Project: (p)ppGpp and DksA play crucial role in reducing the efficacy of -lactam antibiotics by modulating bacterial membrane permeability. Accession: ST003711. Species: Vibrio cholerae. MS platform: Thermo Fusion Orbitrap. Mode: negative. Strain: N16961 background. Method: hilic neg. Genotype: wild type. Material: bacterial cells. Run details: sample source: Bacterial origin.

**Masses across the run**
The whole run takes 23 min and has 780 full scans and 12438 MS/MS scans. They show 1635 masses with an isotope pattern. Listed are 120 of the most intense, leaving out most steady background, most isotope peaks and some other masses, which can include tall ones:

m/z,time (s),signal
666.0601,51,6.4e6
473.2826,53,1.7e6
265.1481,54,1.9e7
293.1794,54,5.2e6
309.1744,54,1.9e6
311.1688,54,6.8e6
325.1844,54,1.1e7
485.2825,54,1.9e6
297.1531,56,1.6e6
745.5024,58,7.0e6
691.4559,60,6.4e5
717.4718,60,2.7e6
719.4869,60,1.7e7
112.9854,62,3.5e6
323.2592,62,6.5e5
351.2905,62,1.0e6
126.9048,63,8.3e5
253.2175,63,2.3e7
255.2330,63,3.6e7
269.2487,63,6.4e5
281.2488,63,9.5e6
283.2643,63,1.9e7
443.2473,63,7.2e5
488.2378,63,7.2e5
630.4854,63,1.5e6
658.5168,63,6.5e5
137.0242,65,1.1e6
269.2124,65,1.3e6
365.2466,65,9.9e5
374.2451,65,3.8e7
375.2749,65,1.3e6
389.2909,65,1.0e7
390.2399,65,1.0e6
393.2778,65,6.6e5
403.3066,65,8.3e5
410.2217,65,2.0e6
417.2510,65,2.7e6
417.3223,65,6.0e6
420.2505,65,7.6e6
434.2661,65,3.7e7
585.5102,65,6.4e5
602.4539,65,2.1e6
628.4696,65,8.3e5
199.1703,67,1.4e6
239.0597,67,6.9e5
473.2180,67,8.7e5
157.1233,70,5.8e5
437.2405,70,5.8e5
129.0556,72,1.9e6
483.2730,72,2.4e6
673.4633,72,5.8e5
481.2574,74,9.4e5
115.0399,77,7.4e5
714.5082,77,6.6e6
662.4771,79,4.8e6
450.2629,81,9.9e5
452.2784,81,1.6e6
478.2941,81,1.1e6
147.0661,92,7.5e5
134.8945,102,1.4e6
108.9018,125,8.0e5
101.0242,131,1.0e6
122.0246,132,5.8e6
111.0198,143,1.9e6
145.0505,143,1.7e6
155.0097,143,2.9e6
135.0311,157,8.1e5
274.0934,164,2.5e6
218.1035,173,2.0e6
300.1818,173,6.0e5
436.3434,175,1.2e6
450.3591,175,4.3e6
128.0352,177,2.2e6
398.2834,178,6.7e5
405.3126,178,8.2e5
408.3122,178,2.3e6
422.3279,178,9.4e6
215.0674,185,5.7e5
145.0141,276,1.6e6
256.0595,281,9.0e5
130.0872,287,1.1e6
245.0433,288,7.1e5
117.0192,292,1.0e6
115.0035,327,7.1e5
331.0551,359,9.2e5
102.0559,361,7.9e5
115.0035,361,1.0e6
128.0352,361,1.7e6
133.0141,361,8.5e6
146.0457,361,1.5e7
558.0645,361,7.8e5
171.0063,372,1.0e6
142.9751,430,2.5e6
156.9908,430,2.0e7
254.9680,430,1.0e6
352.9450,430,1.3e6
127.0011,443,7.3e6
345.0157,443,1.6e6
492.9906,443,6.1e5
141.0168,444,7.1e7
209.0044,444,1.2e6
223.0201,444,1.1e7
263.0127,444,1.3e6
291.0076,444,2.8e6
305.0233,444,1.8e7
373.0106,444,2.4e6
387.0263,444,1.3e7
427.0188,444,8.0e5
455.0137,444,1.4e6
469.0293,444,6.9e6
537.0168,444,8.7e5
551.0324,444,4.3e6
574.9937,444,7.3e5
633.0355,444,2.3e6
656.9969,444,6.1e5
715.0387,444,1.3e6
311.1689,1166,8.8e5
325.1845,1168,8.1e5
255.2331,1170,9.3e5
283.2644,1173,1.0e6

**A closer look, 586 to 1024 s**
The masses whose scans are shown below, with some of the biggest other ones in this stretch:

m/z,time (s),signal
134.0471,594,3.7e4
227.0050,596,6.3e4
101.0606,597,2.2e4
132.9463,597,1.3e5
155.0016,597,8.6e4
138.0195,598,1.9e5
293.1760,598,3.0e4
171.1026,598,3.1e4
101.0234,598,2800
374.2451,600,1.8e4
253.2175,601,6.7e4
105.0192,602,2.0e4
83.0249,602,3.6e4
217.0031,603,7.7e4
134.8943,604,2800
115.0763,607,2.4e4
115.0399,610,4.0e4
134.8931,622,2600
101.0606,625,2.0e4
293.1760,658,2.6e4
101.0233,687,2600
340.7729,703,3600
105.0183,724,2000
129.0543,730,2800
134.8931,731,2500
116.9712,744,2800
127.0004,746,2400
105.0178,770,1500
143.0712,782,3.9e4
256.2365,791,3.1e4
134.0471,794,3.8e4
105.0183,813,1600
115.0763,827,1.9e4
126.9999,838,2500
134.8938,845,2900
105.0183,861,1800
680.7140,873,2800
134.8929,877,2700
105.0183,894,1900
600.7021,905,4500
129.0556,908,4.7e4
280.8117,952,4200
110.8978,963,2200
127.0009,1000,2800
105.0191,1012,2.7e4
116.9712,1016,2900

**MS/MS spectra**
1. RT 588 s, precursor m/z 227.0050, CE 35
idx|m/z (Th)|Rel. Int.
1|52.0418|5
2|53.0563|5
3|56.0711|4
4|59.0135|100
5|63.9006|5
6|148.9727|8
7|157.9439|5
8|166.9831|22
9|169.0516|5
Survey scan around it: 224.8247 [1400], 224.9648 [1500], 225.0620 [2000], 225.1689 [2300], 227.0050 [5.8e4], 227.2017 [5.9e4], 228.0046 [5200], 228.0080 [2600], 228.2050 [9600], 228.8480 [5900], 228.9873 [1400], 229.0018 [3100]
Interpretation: No confident match or formula. The spectrum may be mixed.

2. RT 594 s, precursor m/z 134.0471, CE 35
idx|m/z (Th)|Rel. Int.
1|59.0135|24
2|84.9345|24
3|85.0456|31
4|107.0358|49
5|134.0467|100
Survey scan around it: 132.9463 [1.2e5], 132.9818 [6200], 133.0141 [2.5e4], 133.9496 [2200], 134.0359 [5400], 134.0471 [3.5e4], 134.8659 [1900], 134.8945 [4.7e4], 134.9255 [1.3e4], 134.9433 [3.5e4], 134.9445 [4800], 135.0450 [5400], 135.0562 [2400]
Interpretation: Ion formula C5H4N5-; adduct and structure open. This scan alone may not settle the call.

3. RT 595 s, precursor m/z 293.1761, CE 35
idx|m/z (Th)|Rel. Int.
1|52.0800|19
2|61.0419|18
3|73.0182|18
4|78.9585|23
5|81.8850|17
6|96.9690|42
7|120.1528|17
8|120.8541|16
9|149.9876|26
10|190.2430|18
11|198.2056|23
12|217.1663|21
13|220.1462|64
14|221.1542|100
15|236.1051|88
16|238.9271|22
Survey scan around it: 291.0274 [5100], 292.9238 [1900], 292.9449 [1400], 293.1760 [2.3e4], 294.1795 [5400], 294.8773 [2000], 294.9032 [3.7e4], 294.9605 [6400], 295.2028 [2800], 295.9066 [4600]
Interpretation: Ion formula C17H25O4-; adduct and structure open. This scan alone may not settle the call. Much of the strong signal is not assigned to this ion.

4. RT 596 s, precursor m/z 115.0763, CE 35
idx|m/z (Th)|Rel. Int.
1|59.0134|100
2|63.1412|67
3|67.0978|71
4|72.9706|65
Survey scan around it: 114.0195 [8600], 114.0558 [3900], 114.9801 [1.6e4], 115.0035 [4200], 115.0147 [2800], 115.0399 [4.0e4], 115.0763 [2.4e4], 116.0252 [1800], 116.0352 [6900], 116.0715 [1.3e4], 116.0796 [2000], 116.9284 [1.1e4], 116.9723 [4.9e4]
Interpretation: Tentative composition C6H11O2-. This scan alone may not settle the call. Much of the strong signal is not assigned to this ion. The spectrum may be mixed.

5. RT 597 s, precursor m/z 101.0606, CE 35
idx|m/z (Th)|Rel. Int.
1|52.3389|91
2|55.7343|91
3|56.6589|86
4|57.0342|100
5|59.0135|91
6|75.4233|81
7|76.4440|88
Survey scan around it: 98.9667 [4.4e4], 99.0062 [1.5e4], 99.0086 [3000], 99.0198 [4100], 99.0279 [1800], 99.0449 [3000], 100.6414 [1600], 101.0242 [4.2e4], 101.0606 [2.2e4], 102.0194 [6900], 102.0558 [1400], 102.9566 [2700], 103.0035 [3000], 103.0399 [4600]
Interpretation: Tentative composition C5H9O2-. This scan alone may not settle the call. Much of the strong signal is not assigned to this ion. The spectrum may be mixed.

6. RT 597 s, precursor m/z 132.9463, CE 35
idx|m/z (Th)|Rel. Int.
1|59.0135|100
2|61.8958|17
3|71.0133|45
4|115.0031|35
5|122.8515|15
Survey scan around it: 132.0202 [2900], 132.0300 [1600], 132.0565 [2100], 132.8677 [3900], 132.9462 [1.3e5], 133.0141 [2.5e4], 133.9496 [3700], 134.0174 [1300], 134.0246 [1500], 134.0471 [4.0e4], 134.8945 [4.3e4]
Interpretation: Not annotated.

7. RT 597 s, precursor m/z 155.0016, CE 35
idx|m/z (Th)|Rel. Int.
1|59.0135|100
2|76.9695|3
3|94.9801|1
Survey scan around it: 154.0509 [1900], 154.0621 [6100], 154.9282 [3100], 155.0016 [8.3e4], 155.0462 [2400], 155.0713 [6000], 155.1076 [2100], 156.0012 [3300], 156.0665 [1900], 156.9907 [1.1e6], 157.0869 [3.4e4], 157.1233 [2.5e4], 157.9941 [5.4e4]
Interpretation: Tentative composition C3H7O5S-. The call may need more than this one scan. Confidence 0.73.
Possible structures for C3H8O5S [M-H]- (probability):
LLQ, O=S(=O)(O)CC(O)CO 39%
something else 61%
Peak formulas, by exact mass:
59.0135 = C2H3O2- loss of CH4O3S

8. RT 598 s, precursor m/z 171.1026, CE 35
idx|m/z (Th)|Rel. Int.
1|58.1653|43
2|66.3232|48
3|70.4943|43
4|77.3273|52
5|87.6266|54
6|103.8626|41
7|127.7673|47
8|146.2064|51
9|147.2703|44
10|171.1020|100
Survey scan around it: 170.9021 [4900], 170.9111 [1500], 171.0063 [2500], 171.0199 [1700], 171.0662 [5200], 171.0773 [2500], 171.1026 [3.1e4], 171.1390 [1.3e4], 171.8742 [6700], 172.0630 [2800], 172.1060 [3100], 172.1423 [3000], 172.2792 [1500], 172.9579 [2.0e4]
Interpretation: Tentative composition C9H15O3-. This scan alone may not settle the call. Much of the strong signal is not assigned to this ion. The spectrum may be mixed.

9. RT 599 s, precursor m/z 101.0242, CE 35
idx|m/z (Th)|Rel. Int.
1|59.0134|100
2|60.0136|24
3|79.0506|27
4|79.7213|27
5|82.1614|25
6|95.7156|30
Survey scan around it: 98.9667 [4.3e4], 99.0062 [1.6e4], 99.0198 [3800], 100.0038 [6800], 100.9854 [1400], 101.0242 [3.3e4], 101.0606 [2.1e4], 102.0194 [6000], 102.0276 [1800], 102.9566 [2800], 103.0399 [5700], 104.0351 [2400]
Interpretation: Ion formula C4H5O3-; adduct and structure open. This scan alone may not settle the call. Much of the strong signal is not assigned to this ion.

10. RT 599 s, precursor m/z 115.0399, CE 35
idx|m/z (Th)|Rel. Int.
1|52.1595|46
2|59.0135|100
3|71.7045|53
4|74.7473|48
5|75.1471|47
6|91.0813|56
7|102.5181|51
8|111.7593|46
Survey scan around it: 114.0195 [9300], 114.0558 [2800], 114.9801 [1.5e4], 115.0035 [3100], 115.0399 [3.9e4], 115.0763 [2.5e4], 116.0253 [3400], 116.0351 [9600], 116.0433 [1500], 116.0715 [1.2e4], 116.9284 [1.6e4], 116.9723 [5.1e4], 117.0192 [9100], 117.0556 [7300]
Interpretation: Ion formula C5H7O3-; adduct and structure open. This scan alone may not settle the call. Much of the strong signal is not assigned to this ion. The spectrum may be mixed.

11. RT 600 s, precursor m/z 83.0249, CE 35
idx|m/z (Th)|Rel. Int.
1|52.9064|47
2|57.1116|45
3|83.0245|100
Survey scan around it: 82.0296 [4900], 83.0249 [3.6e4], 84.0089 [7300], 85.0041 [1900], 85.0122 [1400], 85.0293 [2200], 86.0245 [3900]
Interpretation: Tentative composition C3H3N2O-. This scan alone may not settle the call.

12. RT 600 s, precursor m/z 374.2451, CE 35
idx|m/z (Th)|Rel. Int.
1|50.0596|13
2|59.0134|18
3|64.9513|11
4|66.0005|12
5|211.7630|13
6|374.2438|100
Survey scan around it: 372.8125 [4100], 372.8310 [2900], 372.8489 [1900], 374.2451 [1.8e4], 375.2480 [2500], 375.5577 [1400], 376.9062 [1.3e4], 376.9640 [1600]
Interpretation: Tentative composition C21H32N3O3-. Another ion of the same compound would help confirm this.

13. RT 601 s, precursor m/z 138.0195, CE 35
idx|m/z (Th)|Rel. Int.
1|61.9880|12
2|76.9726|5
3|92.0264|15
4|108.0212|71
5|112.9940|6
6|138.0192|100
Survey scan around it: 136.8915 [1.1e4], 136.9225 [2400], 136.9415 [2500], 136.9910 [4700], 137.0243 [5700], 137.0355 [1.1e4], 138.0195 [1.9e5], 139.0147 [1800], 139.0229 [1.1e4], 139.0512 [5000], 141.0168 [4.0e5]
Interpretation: Ion formula C6H4NO3-; adduct and structure open.

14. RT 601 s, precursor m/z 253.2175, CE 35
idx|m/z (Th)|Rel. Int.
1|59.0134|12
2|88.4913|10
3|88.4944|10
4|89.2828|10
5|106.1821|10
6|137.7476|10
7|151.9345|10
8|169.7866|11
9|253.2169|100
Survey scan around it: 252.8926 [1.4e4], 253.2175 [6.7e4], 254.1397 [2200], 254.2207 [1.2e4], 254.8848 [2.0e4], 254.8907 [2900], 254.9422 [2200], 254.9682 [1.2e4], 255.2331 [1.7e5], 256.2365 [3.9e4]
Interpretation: Tentative composition C16H29O2-. This scan alone may not settle the call.

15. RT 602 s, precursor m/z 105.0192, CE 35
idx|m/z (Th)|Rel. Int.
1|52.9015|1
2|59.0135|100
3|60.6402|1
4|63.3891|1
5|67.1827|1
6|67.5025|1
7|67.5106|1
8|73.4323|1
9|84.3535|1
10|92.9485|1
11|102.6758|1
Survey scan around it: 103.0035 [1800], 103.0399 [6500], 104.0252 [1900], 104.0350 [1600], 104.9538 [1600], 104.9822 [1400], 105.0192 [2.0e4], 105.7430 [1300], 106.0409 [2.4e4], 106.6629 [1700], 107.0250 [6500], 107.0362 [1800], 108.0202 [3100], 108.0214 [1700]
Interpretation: Tentative composition C3H5O4-. Confidence 0.89.
Peak formulas, by exact mass:
59.0135 = C2H3O2- loss of CH2O2

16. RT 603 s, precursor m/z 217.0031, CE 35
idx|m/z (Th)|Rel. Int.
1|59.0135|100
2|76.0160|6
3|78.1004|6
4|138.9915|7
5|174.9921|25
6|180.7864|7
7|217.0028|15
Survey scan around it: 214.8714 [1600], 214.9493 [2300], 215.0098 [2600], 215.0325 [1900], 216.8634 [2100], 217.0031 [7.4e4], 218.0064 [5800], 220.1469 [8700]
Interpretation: Neutral losses: C2H2O to 174.9921.

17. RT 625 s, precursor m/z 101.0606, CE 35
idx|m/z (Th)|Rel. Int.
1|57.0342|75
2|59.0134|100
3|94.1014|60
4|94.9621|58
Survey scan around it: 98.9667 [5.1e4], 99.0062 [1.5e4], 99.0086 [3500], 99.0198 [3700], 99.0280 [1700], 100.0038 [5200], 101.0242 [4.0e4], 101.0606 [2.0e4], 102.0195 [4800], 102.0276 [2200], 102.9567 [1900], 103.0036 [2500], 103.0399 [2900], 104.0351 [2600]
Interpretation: Ion formula C5H9O2-; adduct and structure open. Confidence 0.91.
Peak formulas, by exact mass:
59.0134 = C2H3O2- loss of C3H6
57.0342 = C3H5O- loss of C2H4O

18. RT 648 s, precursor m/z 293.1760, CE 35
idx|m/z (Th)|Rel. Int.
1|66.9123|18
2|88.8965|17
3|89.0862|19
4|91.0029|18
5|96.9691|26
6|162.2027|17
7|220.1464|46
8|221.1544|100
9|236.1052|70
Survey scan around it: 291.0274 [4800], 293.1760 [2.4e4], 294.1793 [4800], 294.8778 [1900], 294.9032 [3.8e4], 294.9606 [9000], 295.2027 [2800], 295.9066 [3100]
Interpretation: Ion formula C17H25O4-; adduct and structure open. Confidence 1.00.
Peak formulas, by exact mass:
236.1052 = C13H16O4-•
221.1544 = C14H21O2- loss of C3H4O2
220.1464 = C14H20O2-•
91.0029 = C2H3O4-

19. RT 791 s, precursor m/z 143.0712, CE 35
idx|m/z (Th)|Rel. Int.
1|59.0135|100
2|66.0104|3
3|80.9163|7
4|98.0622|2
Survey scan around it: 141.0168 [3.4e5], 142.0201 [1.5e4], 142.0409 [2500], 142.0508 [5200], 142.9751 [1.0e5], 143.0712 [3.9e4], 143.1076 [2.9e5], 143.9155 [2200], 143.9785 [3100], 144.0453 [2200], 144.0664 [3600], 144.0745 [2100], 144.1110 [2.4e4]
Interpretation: Likely formula C7H12O3 ([M-H]-, ion C7H11O3-). Confidence 0.73. The spectrum may be mixed.
Peak formulas, by exact mass:
59.0135 = C2H3O2- loss of C5H8O

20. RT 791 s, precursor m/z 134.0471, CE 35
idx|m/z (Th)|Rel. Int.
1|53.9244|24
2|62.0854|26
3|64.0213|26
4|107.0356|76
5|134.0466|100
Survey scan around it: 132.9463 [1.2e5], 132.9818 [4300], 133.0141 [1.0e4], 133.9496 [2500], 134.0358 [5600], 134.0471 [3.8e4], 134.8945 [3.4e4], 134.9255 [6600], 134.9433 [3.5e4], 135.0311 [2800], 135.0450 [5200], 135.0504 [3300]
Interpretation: Ion formula C5H4N5-; adduct and structure open. This scan alone may not settle the call.

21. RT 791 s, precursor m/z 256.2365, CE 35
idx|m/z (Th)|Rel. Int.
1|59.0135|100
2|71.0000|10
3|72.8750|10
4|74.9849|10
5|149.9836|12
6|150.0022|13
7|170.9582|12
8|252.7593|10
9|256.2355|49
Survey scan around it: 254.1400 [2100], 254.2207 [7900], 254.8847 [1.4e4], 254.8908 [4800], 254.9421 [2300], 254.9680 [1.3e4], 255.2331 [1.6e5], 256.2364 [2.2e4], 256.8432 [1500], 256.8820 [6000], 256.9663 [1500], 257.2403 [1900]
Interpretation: Ion formula C16H31O2-; adduct and structure open. The selected precursor is its M+1 isotope peak. Confidence 0.96.

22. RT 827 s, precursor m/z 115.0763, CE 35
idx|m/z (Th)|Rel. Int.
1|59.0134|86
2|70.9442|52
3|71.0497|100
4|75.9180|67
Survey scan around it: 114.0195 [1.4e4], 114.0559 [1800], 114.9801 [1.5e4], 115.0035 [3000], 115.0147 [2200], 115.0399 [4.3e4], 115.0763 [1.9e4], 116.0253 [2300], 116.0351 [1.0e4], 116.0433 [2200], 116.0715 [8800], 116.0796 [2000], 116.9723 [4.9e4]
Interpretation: Ion formula C6H11O2-; adduct and structure open. Confidence 0.90.
Peak formulas, by exact mass:
71.0497 = C4H7O- loss of C2H4O
59.0134 = C2H3O2- loss of C4H8

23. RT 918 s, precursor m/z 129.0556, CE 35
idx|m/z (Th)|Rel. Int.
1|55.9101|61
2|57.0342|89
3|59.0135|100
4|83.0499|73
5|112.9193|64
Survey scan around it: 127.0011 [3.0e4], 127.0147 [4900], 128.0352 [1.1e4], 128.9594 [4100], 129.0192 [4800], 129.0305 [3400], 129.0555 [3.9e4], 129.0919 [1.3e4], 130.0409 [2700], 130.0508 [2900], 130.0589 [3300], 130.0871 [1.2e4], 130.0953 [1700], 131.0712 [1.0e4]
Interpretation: Ion formula C6H9O3-; adduct and structure open. Confidence 1.00.
Peak formulas, by exact mass:
83.0499 = C5H7O- loss of CH2O2
59.0135 = C2H3O2- loss of C4H6O
57.0342 = C3H5O- loss of C3H4O2

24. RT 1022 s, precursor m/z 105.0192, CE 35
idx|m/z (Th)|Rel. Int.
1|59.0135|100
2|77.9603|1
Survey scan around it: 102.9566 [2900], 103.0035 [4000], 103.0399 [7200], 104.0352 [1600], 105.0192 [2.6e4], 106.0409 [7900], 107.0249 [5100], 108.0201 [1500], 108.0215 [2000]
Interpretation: Ion formula C3H5O4-; adduct and structure open. This scan alone may not settle the call. Confidence 0.98.
Peak formulas, by exact mass:
59.0135 = C2H3O2- loss of CH2O2

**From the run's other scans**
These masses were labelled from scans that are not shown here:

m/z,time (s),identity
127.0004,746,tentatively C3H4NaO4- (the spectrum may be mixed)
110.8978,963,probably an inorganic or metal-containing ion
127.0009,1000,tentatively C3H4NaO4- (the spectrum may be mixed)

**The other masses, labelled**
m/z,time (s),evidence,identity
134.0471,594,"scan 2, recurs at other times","probably C5H4N5- (perhaps background, or a peak's tail)"
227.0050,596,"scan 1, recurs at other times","unlabelled (perhaps background, or a peak's tail)"
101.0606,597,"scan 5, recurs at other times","tentatively C5H9O2- (the spectrum may be mixed) (perhaps background, or a peak's tail)"
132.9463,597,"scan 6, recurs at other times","unlabelled (perhaps background, or a peak's tail)"
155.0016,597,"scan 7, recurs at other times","tentatively C3H7O5S- (perhaps background, or a peak's tail)"
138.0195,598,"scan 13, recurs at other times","probably C6H4NO3- (perhaps background, or a peak's tail)"
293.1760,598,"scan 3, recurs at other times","probably C17H25O4- (the spectrum may be mixed) (perhaps background, or a peak's tail)"
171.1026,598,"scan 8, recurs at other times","tentatively C9H15O3- (the spectrum may be mixed) (perhaps background, or a peak's tail)"
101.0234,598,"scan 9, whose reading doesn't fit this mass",unlabelled
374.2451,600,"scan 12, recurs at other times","tentatively C21H32N3O3- (perhaps background, or a peak's tail)"
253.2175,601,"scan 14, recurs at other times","tentatively C16H29O2- (perhaps background, or a peak's tail)"
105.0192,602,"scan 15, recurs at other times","tentatively C3H5O4- (perhaps background, or a peak's tail)"
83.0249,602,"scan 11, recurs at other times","tentatively C3H3N2O- (perhaps background, or a peak's tail)"
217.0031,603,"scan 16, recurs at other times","unlabelled (perhaps background, or a peak's tail)"
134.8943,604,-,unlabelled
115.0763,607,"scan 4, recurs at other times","tentatively C6H11O2- (the spectrum may be mixed) (perhaps background, or a peak's tail)"
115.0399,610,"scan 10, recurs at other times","probably C5H7O3- (the spectrum may be mixed) (perhaps background, or a peak's tail)"
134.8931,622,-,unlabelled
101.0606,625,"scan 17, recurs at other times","C5H9O2- (perhaps background, or a peak's tail)"
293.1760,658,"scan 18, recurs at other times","C17H25O4- (perhaps background, or a peak's tail)"
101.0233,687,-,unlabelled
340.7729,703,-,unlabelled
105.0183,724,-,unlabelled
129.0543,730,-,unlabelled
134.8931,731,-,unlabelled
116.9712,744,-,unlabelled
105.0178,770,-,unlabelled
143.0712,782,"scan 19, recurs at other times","probably C7H12O3 [M-H]- (the spectrum may be mixed) (perhaps background, or a peak's tail)"
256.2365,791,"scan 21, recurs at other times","perhaps an isotope peak of C16H31O2- (perhaps background, or a peak's tail)"
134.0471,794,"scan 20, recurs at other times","probably C5H4N5- (perhaps background, or a peak's tail)"
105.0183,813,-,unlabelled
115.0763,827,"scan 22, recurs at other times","C6H11O2- (perhaps background, or a peak's tail)"
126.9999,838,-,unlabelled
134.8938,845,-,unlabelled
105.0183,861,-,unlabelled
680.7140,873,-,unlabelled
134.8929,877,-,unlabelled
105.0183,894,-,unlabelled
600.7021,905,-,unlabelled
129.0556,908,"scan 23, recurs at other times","C6H9O3- (perhaps background, or a peak's tail)"
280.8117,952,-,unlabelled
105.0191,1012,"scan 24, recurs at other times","probably C3H5O4- (perhaps background, or a peak's tail)"
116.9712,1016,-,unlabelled